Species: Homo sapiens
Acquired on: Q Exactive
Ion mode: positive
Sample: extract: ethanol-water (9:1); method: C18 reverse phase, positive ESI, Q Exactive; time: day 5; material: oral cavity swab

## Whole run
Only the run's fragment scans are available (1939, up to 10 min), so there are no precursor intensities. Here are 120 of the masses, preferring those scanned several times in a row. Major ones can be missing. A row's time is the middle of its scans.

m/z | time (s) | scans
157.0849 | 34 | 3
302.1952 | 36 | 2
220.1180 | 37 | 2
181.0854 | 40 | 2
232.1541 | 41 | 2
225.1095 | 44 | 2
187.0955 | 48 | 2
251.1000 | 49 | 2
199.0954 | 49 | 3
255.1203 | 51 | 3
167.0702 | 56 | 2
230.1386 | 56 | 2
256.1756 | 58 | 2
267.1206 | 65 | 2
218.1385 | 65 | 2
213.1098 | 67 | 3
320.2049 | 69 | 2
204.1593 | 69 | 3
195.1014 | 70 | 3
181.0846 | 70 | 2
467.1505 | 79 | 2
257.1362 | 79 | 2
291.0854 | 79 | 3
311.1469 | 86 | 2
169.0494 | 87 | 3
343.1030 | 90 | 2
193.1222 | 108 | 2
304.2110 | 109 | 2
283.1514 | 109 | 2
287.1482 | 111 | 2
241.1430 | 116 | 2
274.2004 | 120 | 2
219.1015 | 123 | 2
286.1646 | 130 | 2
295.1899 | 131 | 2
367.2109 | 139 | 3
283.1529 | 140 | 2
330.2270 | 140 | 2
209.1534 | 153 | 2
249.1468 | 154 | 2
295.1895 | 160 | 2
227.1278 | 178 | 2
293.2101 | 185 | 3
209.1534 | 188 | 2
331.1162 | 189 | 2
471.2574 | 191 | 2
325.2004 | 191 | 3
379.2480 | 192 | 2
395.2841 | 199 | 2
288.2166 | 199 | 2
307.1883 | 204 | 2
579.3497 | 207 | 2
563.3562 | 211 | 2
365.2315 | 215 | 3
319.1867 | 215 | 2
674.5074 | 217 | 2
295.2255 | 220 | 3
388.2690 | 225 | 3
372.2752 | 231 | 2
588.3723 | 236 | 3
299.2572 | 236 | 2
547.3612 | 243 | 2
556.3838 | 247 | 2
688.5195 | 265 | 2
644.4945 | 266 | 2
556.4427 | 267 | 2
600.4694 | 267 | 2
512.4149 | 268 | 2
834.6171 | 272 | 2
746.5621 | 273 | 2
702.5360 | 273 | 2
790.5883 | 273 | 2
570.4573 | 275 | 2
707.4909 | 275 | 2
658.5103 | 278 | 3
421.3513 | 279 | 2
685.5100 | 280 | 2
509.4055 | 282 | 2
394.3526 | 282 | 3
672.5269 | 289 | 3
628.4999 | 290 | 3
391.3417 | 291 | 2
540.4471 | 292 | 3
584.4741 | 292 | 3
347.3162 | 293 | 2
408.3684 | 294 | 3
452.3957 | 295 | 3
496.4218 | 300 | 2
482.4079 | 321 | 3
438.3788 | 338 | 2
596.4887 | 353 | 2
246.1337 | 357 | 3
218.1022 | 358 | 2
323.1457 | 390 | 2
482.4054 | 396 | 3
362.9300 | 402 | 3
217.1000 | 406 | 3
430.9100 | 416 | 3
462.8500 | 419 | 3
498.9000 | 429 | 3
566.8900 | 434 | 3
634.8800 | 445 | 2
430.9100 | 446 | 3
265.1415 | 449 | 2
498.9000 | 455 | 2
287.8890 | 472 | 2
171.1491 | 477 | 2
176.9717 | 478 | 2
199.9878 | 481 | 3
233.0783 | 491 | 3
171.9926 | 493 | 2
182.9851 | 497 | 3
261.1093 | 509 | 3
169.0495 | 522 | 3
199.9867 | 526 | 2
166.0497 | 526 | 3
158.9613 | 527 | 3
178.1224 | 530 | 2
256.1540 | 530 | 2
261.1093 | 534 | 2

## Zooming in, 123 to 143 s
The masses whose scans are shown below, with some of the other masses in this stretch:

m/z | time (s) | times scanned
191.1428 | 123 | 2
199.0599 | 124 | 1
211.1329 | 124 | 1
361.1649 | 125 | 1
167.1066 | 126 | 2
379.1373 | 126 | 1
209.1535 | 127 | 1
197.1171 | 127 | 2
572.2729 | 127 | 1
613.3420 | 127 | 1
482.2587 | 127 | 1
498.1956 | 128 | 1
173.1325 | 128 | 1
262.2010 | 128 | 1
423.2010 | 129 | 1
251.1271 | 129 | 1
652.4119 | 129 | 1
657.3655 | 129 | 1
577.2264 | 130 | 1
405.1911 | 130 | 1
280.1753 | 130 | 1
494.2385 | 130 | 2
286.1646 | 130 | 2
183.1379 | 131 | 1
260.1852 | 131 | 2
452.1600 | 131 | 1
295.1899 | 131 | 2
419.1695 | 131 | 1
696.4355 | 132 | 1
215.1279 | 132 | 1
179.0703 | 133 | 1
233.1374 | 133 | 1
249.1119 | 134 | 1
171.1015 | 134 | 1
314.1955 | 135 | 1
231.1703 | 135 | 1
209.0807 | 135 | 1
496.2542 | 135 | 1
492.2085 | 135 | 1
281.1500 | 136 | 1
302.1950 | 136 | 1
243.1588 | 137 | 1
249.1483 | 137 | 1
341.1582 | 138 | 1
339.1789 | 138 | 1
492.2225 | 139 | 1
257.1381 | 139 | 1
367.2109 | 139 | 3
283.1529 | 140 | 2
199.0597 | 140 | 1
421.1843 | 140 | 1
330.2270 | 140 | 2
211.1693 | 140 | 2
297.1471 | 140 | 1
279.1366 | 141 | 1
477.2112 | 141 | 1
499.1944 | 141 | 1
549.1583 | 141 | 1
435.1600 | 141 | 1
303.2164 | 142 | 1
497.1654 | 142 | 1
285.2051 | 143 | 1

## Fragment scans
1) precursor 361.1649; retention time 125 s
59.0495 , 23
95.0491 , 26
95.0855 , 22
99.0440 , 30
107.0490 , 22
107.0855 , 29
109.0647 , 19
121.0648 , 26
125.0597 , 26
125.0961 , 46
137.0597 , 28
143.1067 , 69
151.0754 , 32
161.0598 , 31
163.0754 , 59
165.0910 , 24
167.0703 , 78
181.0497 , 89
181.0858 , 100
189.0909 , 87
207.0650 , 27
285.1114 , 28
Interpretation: Ion formula C20H25O6+; adduct and structure open. Confidence 1.00.
Peak formulas, by exact mass: 285.1114 C17H17O4+; 207.0650 C11H11O4+; 189.0909 C12H13O2+; 181.0858 C10H13O3+; 181.0497 C9H9O4+; 167.0703 C9H11O3+; 165.0910 C10H13O2+; 163.0754 C10H11O2+; 161.0598 C10H9O2+; 151.0754 C9H11O2+; 143.1067 C8H15O2+; 137.0597 C8H9O2+; 125.0597 C7H9O2+; 121.0648 C8H9O+; 109.0647 C7H9O+; 107.0855 C8H11+; 107.0490 C7H7O+; 99.0440 C5H7O2+; 95.0855 C7H11+; 95.0491 C6H7O+; 59.0495 C3H7O+

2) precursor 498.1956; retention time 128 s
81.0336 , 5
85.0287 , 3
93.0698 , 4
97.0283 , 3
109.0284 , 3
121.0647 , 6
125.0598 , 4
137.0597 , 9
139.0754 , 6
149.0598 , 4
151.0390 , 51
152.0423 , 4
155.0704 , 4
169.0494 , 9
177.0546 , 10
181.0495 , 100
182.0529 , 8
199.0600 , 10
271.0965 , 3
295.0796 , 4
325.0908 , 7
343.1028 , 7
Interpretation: Likely formula C23H28O11 ([M+NH4]+, ion C23H32NO11+). Confidence 0.98. Class: Tannins.
Peak formulas, by exact mass: 343.1028 C15H19O9+; 325.0908 C15H17O8+; 295.0796 C14H15O7+; 199.0600 C9H11O5+; 181.0495 C9H9O4+; 177.0546 C10H9O3+; 169.0494 C8H9O4+; 151.0390 C8H7O3+; 139.0754 C8H11O2+; 137.0597 C8H9O2+; 125.0598 C7H9O2+; 121.0647 C8H9O+; 81.0336 C5H5O+

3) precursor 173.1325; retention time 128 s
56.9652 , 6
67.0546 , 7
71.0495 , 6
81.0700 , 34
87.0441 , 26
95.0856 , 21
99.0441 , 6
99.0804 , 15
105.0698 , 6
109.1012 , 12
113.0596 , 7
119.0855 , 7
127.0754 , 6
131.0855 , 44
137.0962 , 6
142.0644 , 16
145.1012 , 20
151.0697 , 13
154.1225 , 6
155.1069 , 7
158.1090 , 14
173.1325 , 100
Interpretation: Ion formula C13H17+; adduct and structure open. Confidence 1.00.
Peak formulas, by exact mass: 173.1325 C13H17+ (precursor); 158.1090 C12H14+•; 145.1012 C11H13+; 131.0855 C10H11+; 119.0855 C9H11+; 109.1012 C8H13+; 105.0698 C8H9+; 95.0856 C7H11+; 81.0700 C6H9+; 67.0546 C5H7+

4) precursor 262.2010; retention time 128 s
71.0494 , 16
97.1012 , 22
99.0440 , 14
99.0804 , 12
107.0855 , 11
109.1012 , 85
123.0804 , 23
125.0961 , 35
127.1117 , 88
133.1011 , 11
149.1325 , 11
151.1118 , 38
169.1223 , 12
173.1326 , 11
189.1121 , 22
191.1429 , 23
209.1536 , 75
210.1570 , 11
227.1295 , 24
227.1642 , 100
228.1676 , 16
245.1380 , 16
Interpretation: Likely formula C13H24O4 ([M+NH4]+, ion C13H28NO4+). Confidence 0.98.
Peak formulas, by exact mass: 227.1642 C13H23O3+; 209.1536 C13H21O2+; 191.1429 C13H19O+; 189.1121 C9H17O4+; 173.1326 C13H17+; 169.1223 C10H17O2+; 151.1118 C10H15O+; 149.1325 C11H17+; 133.1011 C10H13+; 127.1117 C8H15O+; 109.1012 C8H13+; 107.0855 C8H11+; 99.0804 C6H11O+; 99.0440 C5H7O2+; 97.1012 C7H13+; 71.0494 C4H7O+
Chance of each structure for C13H24O4 [M+NH4]+: 11% CC(=O)CCC(O)C1(C)CCC(C(C)(C)O)O1; 89% none of these

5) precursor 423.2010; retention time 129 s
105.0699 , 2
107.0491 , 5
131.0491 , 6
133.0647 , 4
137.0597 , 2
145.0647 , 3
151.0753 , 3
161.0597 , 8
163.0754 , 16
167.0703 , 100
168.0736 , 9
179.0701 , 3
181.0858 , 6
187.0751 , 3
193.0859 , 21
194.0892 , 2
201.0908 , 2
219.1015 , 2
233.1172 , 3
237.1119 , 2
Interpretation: Tentatively 5,5'-Dimethoxysecoisolariciresinol, COc1cc(CC(CO)C(CO)Cc2cc(OC)c(O)c(OC)c2)cc(OC)c1O (C22H30O8, [M+H]+). Confidence 0.56. Class: Dibenzylbutane lignans.
Peak formulas, by exact mass: 193.0859 C11H13O3+; 181.0858 C10H13O3+; 167.0703 C9H11O3+; 163.0754 C10H11O2+; 161.0597 C10H9O2+; 133.0647 C9H9O+; 131.0491 C9H7O+; 107.0491 C7H7O+
Chance of each structure for C22H30O8 [M+H]+: 56% 5,5'-Dimethoxysecoisolariciresinol, COc1cc(CC(CO)C(CO)Cc2cc(OC)c(O)c(OC)c2)cc(OC)c1O; 4% COc1cc(CC(O)C(O)CC(O)CCc2cc(OC)c(O)c(OC)c2)ccc1O; 40% none of these

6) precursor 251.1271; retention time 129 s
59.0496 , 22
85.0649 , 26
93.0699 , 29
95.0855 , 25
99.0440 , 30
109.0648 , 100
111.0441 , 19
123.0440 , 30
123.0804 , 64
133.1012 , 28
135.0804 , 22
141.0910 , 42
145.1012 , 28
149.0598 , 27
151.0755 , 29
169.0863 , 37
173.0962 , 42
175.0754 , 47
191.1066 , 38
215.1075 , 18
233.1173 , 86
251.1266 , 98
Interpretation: Ion formula C14H19O4+; adduct and structure open. Confidence 1.00.
Peak formulas, by exact mass: 251.1266 C14H19O4+ (precursor); 233.1173 C14H17O3+; 215.1075 C14H15O2+; 191.1066 C12H15O2+; 175.0754 C11H11O2+; 173.0962 C12H13O+; 169.0863 C9H13O3+; 151.0755 C9H11O2+; 149.0598 C9H9O2+; 145.1012 C11H13+; 141.0910 C8H13O2+; 135.0804 C9H11O+; 133.1012 C10H13+; 123.0440 C7H7O2+; 111.0441 C6H7O2+; 109.0648 C7H9O+; 99.0440 C5H7O2+; 95.0855 C7H11+; 93.0699 C7H9+; 85.0649 C5H9O+; 59.0496 C3H7O+

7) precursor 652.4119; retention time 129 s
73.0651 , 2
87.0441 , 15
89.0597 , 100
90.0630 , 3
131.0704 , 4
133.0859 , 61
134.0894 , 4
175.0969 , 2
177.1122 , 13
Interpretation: [M+NH4]+ of C28H58O15. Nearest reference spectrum HO-PEG14-OH, OCCOCCOCCOCCOCCOCCOCCOCCOCCOCCOCCOCCOCCOCCO; the fit is partial, so an isomer is as likely.
Peak formulas, by exact mass: 177.1122 C8H17O4+; 175.0969 C8H15O4+; 133.0859 C6H13O3+; 131.0704 C6H11O3+; 89.0597 C4H9O2+; 87.0441 C4H7O2+; 73.0651 C4H9O+

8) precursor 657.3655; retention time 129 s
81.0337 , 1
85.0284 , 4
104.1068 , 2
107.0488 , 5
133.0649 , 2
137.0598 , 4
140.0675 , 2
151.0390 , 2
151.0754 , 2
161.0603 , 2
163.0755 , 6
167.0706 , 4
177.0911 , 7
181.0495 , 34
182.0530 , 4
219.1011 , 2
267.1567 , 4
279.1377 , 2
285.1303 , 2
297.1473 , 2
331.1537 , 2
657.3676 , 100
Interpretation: Elutes with scan 7, and together they fit one molecule, C28H58O15, as [M+NH4]+ there and [M+Na]+ here. [M+Na]+ of C28H58O15, probably HO-PEG14-OH, OCCOCCOCCOCCOCCOCCOCCOCCOCCOCCOCCOCCOCCOCCO. A better scan would help confirm this. Confidence 0.71.
Peak formulas, by exact mass: 657.3676 C28H58NaO15+ (precursor); 331.1537 C19H23O5+; 279.1377 C19H19O2+; 219.1011 C13H15O3+; 181.0495 C9H9O4+; 177.0911 C11H13O2+; 167.0706 C9H11O3+; 163.0755 C10H11O2+; 161.0603 C10H9O2+; 151.0754 C9H11O2+; 151.0390 C8H7O3+; 137.0598 C8H9O2+; 133.0649 C9H9O+; 107.0488 C7H7O+; 85.0284 C4H5O2+; 81.0337 C5H5O+
Chance of each structure for C28H58O15 [M+Na]+: 71% HO-PEG14-OH, OCCOCCOCCOCCOCCOCCOCCOCCOCCOCCOCCOCCOCCOCCO; 29% none of these

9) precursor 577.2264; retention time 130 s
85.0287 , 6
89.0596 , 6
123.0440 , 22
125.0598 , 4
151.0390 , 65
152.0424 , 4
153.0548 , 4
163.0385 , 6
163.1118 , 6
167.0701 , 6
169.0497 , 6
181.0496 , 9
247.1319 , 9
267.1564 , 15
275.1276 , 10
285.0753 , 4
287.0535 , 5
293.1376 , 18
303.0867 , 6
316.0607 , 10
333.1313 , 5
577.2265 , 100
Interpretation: Ion formula C29H37O12+; adduct and structure open. Confidence 0.94.
Peak formulas, by exact mass: 577.2265 C29H37O12+ (precursor); 333.1313 C18H21O6+; 303.0867 C16H15O6+; 293.1376 C16H21O5+; 287.0535 C15H11O6+; 285.0753 C16H13O5+; 275.1276 C16H19O4+; 247.1319 C15H19O3+; 181.0496 C9H9O4+; 169.0497 C8H9O4+; 167.0701 C9H11O3+; 163.1118 C11H15O+; 163.0385 C9H7O3+; 153.0548 C8H9O3+; 151.0390 C8H7O3+; 125.0598 C7H9O2+; 123.0440 C7H7O2+; 89.0596 C4H9O2+; 85.0287 C4H5O2+

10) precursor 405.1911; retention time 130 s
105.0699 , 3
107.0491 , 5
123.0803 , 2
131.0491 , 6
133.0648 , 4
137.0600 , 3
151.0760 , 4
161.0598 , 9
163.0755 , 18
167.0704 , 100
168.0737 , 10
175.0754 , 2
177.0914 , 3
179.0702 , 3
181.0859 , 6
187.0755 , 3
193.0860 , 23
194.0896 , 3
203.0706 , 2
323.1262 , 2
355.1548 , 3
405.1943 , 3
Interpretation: Appears at about the same time as scan 5, and together they fit one molecule, C22H30O8, as [M+H]+ there and [M+H-H2O]+ here. That would make the ion C22H29O7+.
Peak formulas, by exact mass: 405.1943 C22H29O7+ (precursor); 193.0860 C11H13O3+; 181.0859 C10H13O3+; 167.0704 C9H11O3+; 163.0755 C10H11O2+; 161.0598 C10H9O2+; 151.0760 C9H11O2+; 133.0648 C9H9O+; 131.0491 C9H7O+; 107.0491 C7H7O+

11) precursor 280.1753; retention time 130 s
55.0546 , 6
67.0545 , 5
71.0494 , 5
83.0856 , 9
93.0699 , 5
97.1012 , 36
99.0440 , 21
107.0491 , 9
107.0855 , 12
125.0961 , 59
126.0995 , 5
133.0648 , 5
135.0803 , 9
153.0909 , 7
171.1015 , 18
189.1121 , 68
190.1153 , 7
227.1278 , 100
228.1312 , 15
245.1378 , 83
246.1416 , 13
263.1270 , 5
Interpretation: Likely formula C12H22O6 ([M+NH4]+, ion C12H26NO6+). Confidence 0.98.
Peak formulas, by exact mass: 245.1378 C12H21O5+; 227.1278 C12H19O4+; 189.1121 C9H17O4+; 171.1015 C9H15O3+; 153.0909 C9H13O2+; 135.0803 C9H11O+; 133.0648 C9H9O+; 107.0855 C8H11+; 107.0491 C7H7O+; 99.0440 C5H7O2+; 97.1012 C7H13+; 93.0699 C7H9+; 83.0856 C6H11+; 71.0494 C4H7O+; 67.0545 C5H7+; 55.0546 C4H7+

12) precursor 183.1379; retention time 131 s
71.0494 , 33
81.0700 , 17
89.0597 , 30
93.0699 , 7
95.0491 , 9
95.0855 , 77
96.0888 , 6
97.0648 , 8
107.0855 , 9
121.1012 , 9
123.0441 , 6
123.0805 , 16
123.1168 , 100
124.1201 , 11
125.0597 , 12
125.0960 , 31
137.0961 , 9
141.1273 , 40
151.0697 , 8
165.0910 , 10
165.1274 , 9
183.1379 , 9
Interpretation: Ion formula C11H19O2+; adduct and structure open. Confidence 1.00.
Peak formulas, by exact mass: 183.1379 C11H19O2+ (precursor); 165.1274 C11H17O+; 141.1273 C9H17O+; 137.0961 C9H13O+; 125.0597 C7H9O2+; 123.1168 C9H15+; 107.0855 C8H11+; 97.0648 C6H9O+; 95.0855 C7H11+; 95.0491 C6H7O+; 93.0699 C7H9+; 81.0700 C6H9+; 71.0494 C4H7O+

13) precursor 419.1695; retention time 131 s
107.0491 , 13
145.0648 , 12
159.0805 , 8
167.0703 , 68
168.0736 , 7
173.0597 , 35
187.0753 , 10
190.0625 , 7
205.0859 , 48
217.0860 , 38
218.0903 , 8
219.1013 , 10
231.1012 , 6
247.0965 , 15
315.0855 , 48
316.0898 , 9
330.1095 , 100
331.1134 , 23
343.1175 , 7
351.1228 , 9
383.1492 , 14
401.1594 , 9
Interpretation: Formula C22H26O8, ion [M+H]+. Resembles syringaresinol (COc1cc(C2OCC3C(c4cc(OC)c(O)c(OC)c4)OCC23)cc(OC)c1O) but not peak for peak; possibly an isomer. (Lignans, neolignans and related compounds > Furanoid lignans).
Peak formulas, by exact mass: 351.1228 C21H19O5+; 343.1175 C19H19O6+; 330.1095 C18H18O6+•; 315.0855 C17H15O6+; 247.0965 C14H15O4+; 219.1013 C13H15O3+; 217.0860 C13H13O3+; 205.0859 C12H13O3+; 187.0753 C12H11O2+; 173.0597 C11H9O2+; 167.0703 C9H11O3+; 145.0648 C10H9O+; 107.0491 C7H7O+

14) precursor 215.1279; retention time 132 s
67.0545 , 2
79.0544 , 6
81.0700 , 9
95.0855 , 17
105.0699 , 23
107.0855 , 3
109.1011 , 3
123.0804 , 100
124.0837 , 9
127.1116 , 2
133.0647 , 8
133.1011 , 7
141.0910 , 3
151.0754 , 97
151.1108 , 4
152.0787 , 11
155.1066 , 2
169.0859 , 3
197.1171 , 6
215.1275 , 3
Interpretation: Likely formula C11H18O4 ([M+H]+, ion C11H19O4+). Confidence 0.92.
Peak formulas, by exact mass: 215.1275 C11H19O4+ (precursor); 197.1171 C11H17O3+; 151.1108 C10H15O+; 151.0754 C9H11O2+; 133.1011 C10H13+; 133.0647 C9H9O+; 105.0699 C8H9+; 95.0855 C7H11+; 81.0700 C6H9+; 79.0544 C6H7+
Chance of each structure for C11H18O4 [M+H]+: 11% COC(=O)CCC=CCCCC(=O)OC (in silico); 9% dimethyl 2-(4-methylpent-4-enyl)propanedioate, C=C(C)CCCC(C(=O)OC)C(=O)OC; 4% dimethyl (Z)-3-methyloct-2-enedioate, COC(=O)C=C(C)CCCCC(=O)OC; 76% none of these

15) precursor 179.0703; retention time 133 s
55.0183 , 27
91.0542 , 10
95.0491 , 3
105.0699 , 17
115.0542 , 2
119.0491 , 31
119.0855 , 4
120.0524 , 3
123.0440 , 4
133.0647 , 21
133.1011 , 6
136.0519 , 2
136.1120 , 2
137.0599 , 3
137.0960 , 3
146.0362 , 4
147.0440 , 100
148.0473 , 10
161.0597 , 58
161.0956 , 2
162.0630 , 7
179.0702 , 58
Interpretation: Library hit: Coniferyl aldehyde; C10H10O3; [M+H]+; COc1cc(C=CC=O)ccc1O. Class: Benzenoids / Phenols.
Peak formulas, by exact mass: 179.0702 C10H11O3+ (precursor); 161.0597 C10H9O2+; 147.0440 C9H7O2+ coumaroyl acylium; 137.0599 C8H9O2+; 133.0647 C9H9O+; 123.0440 C7H7O2+ (piece *c1ccc(O)c(OC)c1); 119.0491 C8H7O+; 115.0542 C9H7+; 105.0699 C8H9+; 95.0491 C6H7O+; 91.0542 C7H7+ benzyl/tropylium; 55.0183 C3H3O+

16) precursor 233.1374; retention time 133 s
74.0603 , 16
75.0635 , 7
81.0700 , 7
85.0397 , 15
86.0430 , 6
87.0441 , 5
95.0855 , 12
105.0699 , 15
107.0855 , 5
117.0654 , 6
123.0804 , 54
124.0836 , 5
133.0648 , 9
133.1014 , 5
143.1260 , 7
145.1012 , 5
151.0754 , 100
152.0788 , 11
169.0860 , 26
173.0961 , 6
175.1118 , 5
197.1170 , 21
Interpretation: Likely formula C11H20O5 ([M+H]+, ion C11H21O5+). Confidence 0.95.
Peak formulas, by exact mass: 197.1170 C11H17O3+; 169.0860 C9H13O3+; 151.0754 C9H11O2+; 133.1014 C10H13+; 133.0648 C9H9O+; 107.0855 C8H11+; 105.0699 C8H9+; 95.0855 C7H11+; 81.0700 C6H9+

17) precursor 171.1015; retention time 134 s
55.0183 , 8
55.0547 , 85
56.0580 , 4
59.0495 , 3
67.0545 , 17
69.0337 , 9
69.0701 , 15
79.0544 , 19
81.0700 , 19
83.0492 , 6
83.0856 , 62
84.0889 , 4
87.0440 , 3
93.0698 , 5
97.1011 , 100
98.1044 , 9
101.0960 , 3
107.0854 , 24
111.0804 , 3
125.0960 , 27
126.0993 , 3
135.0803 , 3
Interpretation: Ion formula C9H15O3+; adduct and structure open. Confidence 1.00. Class: Lactones.
Peak formulas, by exact mass: 107.0854 C8H11+; 97.1011 C7H13+; 93.0698 C7H9+; 83.0856 C6H11+; 83.0492 C5H7O+; 81.0700 C6H9+; 79.0544 C6H7+; 69.0701 C5H9+; 69.0337 C4H5O+; 67.0545 C5H7+; 55.0547 C4H7+; 55.0183 C3H3O+

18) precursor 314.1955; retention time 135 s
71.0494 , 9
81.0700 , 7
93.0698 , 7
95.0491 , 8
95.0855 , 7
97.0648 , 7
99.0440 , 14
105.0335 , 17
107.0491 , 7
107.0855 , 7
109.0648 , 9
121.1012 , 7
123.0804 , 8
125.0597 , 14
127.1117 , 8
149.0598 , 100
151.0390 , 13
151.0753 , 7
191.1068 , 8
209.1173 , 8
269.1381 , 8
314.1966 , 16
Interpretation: Best ion formula, uncertain: C16H28NO5+. Confidence 0.78.
Peak formulas, by exact mass: 314.1966 C16H28NO5+ (precursor); 269.1381 C14H21O5+; 209.1173 C12H17O3+; 151.0753 C9H11O2+; 151.0390 C8H7O3+; 149.0598 C9H9O2+; 127.1117 C8H15O+; 125.0597 C7H9O2+; 109.0648 C7H9O+; 107.0855 C8H11+; 107.0491 C7H7O+; 105.0335 C7H5O+; 99.0440 C5H7O2+; 97.0648 C6H9O+; 95.0855 C7H11+; 95.0491 C6H7O+; 93.0698 C7H9+; 81.0700 C6H9+; 71.0494 C4H7O+

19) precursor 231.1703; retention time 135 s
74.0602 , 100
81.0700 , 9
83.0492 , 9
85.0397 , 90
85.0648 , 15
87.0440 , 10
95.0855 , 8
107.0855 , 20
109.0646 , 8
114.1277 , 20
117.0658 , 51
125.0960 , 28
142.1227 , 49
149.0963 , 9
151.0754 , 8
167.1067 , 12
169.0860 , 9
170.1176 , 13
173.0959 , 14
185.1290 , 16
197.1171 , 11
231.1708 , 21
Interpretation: Likely formula C11H22N2O3 ([M+H]+, ion C11H23N2O3+). Confidence 0.89.
Peak formulas, by exact mass: 231.1708 C11H23N2O3+ (precursor); 185.1290 C9H17N2O2+; 170.1176 C9H16NO2+; 167.1067 C10H15O2+; 149.0963 C10H13O+; 142.1227 C8H16NO+; 117.0658 C4H9N2O2+; 114.1277 C7H16N+; 109.0646 C7H9O+; 107.0855 C8H11+; 95.0855 C7H11+; 85.0648 C5H9O+; 85.0397 C3H5N2O+; 83.0492 C5H7O+; 81.0700 C6H9+; 74.0602 C3H8NO+

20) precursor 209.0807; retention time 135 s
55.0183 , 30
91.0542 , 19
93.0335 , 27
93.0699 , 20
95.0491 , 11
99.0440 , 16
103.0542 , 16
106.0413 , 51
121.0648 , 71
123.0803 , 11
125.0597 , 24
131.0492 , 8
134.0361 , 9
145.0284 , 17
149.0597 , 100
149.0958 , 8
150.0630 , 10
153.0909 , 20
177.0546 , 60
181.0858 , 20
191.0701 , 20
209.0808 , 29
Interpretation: Ion formula C11H13O4+; adduct and structure open. Confidence 1.00.
Peak formulas, by exact mass: 209.0808 C11H13O4+ (precursor); 191.0701 C11H11O3+; 181.0858 C10H13O3+; 177.0546 C10H9O3+; 153.0909 C9H13O2+; 149.0597 C9H9O2+; 145.0284 C9H5O2+; 131.0492 C9H7O+; 125.0597 C7H9O2+; 121.0648 C8H9O+; 106.0413 C7H6O+•; 103.0542 C8H7+; 99.0440 C5H7O2+; 95.0491 C6H7O+; 93.0699 C7H9+; 93.0335 C6H5O+; 91.0542 C7H7+; 55.0183 C3H3O+

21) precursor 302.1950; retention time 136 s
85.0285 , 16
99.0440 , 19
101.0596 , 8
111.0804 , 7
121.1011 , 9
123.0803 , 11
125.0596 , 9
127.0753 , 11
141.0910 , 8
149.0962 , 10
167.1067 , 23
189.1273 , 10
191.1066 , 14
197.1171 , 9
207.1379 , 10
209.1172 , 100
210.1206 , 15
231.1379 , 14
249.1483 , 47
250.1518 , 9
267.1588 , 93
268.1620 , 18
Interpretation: Likely formula C15H24O5 ([M+NH4]+, ion C15H28NO5+). Confidence 0.99.
Peak formulas, by exact mass: 267.1588 C15H23O4+; 249.1483 C15H21O3+; 231.1379 C15H19O2+; 209.1172 C12H17O3+; 207.1379 C13H19O2+; 197.1171 C11H17O3+; 191.1066 C12H15O2+; 189.1273 C13H17O+; 167.1067 C10H15O2+; 149.0962 C10H13O+; 141.0910 C8H13O2+; 127.0753 C7H11O2+; 125.0596 C7H9O2+; 111.0804 C7H11O+; 101.0596 C5H9O2+; 99.0440 C5H7O2+; 85.0285 C4H5O2+

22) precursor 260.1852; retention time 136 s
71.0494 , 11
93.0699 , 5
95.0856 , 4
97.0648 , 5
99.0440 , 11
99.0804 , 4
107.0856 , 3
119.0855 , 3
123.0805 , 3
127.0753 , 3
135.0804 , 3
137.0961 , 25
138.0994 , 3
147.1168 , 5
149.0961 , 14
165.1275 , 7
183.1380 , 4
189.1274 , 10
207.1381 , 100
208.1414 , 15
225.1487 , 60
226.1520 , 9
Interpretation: Likely formula C13H22O4 ([M+NH4]+, ion C13H26NO4+). Confidence 0.99.
Peak formulas, by exact mass: 225.1487 C13H21O3+; 207.1381 C13H19O2+; 189.1274 C13H17O+; 183.1380 C11H19O2+; 165.1275 C11H17O+; 149.0961 C10H13O+; 147.1168 C11H15+; 137.0961 C9H13O+; 99.0440 C5H7O2+; 97.0648 C6H9O+; 95.0856 C7H11+; 93.0699 C7H9+; 71.0494 C4H7O+

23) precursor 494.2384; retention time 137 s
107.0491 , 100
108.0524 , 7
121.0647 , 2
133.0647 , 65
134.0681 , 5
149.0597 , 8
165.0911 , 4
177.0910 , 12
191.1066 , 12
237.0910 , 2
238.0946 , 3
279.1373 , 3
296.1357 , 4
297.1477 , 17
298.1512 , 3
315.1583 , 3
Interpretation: 1,7-bis(4-hydroxyphenyl)-5-[(2R,3R,4S,5S,6R)-3,4,5-trihydroxy-6-(hydroxymethyl)oxan-2-yl]oxyheptan-3-one, C25H32O9, [M+NH4]+, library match (level 2). SMILES O=C(CCc1ccc(O)cc1)CC(CCc1ccc(O)cc1)OC1OC(CO)C(O)C(O)C1O A positional isomer or stereoisomer could give the same spectrum. (Phenylpropanoids and polyketides > Diarylheptanoids).
Peak formulas, by exact mass: 315.1583 C19H23O4+; 297.1477 C19H21O3+; 191.1066 C12H15O2+; 177.0910 C11H13O2+; 165.0911 C10H13O2+; 149.0597 C9H9O2+; 133.0647 C9H9O+; 121.0647 C8H9O+; 107.0491 C7H7O+

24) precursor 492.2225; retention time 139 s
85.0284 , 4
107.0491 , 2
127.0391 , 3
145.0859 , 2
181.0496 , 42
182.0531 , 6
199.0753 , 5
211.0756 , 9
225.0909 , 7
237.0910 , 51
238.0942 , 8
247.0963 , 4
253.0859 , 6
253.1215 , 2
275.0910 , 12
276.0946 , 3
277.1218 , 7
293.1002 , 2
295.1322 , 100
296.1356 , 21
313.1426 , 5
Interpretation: Likely formula C25H30O9 ([M+NH4]+, ion C25H34NO9+). Confidence 0.99.
Peak formulas, by exact mass: 313.1426 C19H21O4+; 295.1322 C19H19O3+; 275.0910 C15H15O5+; 253.0859 C16H13O3+; 247.0963 C14H15O4+; 237.0910 C16H13O2+; 225.0909 C15H13O2+; 211.0756 C14H11O2+; 199.0753 C13H11O2+; 181.0496 C9H9O4+; 85.0284 C4H5O2+

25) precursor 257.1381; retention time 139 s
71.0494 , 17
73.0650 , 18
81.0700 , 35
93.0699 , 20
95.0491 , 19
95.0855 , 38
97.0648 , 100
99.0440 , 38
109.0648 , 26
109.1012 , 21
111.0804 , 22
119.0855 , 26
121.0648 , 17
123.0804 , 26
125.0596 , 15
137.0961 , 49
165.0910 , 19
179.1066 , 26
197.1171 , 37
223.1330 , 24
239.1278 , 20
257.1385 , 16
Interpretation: Ion formula C13H21O5+; adduct and structure open. Confidence 1.00.
Peak formulas, by exact mass: 257.1385 C13H21O5+ (precursor); 239.1278 C13H19O4+; 197.1171 C11H17O3+; 179.1066 C11H15O2+; 165.0910 C10H13O2+; 137.0961 C9H13O+; 125.0596 C7H9O2+; 121.0648 C8H9O+; 119.0855 C9H11+; 111.0804 C7H11O+; 109.1012 C8H13+; 109.0648 C7H9O+; 99.0440 C5H7O2+; 97.0648 C6H9O+; 95.0855 C7H11+; 95.0491 C6H7O+; 93.0699 C7H9+; 81.0700 C6H9+; 73.0650 C4H9O+; 71.0494 C4H7O+

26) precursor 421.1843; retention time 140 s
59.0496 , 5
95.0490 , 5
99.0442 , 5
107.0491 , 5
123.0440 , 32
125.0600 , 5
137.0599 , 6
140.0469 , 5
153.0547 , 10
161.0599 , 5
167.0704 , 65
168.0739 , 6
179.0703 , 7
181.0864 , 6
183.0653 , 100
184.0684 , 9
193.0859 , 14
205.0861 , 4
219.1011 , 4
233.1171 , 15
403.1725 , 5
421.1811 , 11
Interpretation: Likely formula C22H28O8 ([M+H]+, ion C22H29O8+). Confidence 0.91.
Peak formulas, by exact mass: 421.1811 C22H29O8+ (precursor); 233.1171 C14H17O3+; 219.1011 C13H15O3+; 205.0861 C12H13O3+; 193.0859 C11H13O3+; 183.0653 C9H11O4+; 181.0864 C10H13O3+; 179.0703 C10H11O3+; 167.0704 C9H11O3+; 161.0599 C10H9O2+; 153.0547 C8H9O3+; 137.0599 C8H9O2+; 125.0600 C7H9O2+; 123.0440 C7H7O2+; 107.0491 C7H7O+; 99.0442 C5H7O2+; 95.0490 C6H7O+; 59.0496 C3H7O+
Chance of each structure for C22H28O8 [M+H]+: 16% COc1cc(CC2COCC2Cc2cc(OC)c(O)c(OC)c2O)cc(OC)c1O (in silico); 84% none of these

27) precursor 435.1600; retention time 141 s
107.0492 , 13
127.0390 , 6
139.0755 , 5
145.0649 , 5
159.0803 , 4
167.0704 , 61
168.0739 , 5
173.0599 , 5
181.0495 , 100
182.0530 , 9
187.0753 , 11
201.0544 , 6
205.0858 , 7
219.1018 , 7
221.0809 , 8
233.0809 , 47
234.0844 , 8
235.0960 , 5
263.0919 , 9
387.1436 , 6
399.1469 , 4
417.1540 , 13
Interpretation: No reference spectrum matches. Candidate ion formulas, none certain: C17H27N2O11+, score 0.37.

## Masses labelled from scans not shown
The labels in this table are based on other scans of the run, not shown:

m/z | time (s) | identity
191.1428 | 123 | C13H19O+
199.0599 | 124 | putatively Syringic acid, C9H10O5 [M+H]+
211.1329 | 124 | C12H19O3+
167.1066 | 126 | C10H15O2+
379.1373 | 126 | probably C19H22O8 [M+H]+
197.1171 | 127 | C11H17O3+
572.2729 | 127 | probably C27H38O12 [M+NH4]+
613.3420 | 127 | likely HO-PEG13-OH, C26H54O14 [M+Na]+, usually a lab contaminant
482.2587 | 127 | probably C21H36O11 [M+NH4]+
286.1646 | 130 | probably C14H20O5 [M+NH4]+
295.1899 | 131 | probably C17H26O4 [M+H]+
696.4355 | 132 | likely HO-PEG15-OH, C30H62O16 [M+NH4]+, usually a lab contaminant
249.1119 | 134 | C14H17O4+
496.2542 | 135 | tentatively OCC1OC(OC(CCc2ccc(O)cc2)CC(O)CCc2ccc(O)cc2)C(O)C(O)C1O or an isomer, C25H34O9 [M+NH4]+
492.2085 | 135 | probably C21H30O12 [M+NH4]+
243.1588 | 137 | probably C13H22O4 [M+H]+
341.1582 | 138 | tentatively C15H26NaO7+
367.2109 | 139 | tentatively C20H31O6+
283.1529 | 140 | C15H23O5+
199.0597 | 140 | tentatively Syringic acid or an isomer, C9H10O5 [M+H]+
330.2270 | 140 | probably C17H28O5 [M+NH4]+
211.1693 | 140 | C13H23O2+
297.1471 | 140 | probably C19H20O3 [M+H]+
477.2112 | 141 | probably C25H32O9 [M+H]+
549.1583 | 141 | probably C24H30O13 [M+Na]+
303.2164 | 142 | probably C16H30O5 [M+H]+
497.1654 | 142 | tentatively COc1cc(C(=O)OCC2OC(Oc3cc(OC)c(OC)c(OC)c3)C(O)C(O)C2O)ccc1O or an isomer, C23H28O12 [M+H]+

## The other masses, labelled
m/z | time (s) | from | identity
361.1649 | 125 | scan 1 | C20H25O6+
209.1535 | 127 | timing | probably [M+H-2H2O]+ of the molecule that gives 262.2010 (C13H24O4)
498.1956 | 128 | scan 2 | probably C23H28O11 [M+NH4]+
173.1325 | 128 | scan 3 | C13H17+
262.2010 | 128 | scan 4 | probably C13H24O4 [M+NH4]+
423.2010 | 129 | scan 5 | tentatively 5,5'-Dimethoxysecoisolariciresinol, C22H30O8 [M+H]+
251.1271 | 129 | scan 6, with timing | probably [M+H-H2O]+ of the molecule that gives 286.1646 (C14H20O5)
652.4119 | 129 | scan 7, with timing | probably [M+NH4]+ of the molecule that gives 657.3655 (likely HO-PEG14-OH), usually a lab contaminant
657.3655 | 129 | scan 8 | likely HO-PEG14-OH, C28H58O15 [M+Na]+, usually a lab contaminant
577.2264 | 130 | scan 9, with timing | C29H37O12+, though it may just be [M+Na]+ of the molecule that gives 572.2729 (C27H38O12)
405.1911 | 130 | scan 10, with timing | probably [M+H-H2O]+ of the molecule that gives 423.2010 (tentatively 5,5'-Dimethoxysecoisolariciresinol)
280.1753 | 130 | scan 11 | probably C12H22O6 [M+NH4]+
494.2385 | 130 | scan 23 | putatively 1,7-bis(4-hydroxyphenyl)-5-[(2R,3R,4S,5S,6R)-3,4,5-trihydroxy-6-(hydroxymethyl)oxan-2-yl]oxyheptan-3-one or an isomer, C25H32O9 [M+NH4]+
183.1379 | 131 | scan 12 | C11H19O2+
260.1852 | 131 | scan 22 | probably C13H22O4 [M+NH4]+
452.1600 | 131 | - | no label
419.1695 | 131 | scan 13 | tentatively syringaresinol or an isomer, C22H26O8 [M+H]+
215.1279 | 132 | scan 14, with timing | probably [M+H-H2O]+ of the molecule that gives 233.1374 (C11H20O5)
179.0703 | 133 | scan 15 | putatively Coniferyl aldehyde, C10H10O3 [M+H]+
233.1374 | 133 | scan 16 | probably C11H20O5 [M+H]+
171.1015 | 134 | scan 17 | C9H15O3+
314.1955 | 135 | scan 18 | tentatively C16H28NO5+
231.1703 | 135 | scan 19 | probably C11H22N2O3 [M+H]+
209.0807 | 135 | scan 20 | C11H13O4+
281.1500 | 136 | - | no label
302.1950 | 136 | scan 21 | probably C15H24O5 [M+NH4]+
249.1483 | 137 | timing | probably [M+H-2H2O]+ of the molecule that gives 302.1950 (C15H24O5)
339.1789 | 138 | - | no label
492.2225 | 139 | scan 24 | probably C25H30O9 [M+NH4]+
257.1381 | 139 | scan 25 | C13H21O5+
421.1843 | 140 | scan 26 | probably C22H28O8 [M+H]+
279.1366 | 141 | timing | probably [M+H-H2O]+ of the molecule that gives 297.1471 (C19H20O3)
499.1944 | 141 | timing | probably [M+Na]+ of the molecule that gives 477.2112 (C25H32O9)
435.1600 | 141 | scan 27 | no label
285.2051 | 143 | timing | probably [M+H-H2O]+ of the molecule that gives 303.2164 (C16H30O5)

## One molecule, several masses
- At 128 s, 2 masses probably come from one molecule, C13H24O4: 262.2010 [M+NH4]+ and 209.1535 [M+H-2H2O]+.
- At 129 s, 2 masses probably come from one molecule, tentatively 5,5'-Dimethoxysecoisolariciresinol (C22H30O8): 423.2010 [M+H]+ and 405.1911 [M+H-H2O]+.
- At 129 s, 2 masses probably come from one molecule, likely HO-PEG14-OH (C28H58O15), usually a lab contaminant: 657.3655 [M+Na]+ and 652.4119 [M+NH4]+.
- At 130 s, 2 masses probably come from one molecule, C14H20O5: 286.1646 [M+NH4]+ and 251.1271 [M+H-H2O]+.
- At 133 s, 2 masses probably come from one molecule, C11H20O5: 233.1374 [M+H]+ and 215.1279 [M+H-H2O]+.
- At 136 s, 2 masses probably come from one molecule, C15H24O5: 302.1950 [M+NH4]+ and 249.1483 [M+H-2H2O]+.
- At 140 s, 2 masses probably come from one molecule, C19H20O3: 297.1471 [M+H]+ and 279.1366 [M+H-H2O]+.
- At 141 s, 2 masses probably come from one molecule, C25H32O9: 477.2112 [M+H]+ and 499.1944 [M+Na]+.
- At 142 s, 2 masses probably come from one molecule, C16H30O5: 303.2164 [M+H]+ and 285.2051 [M+H-H2O]+.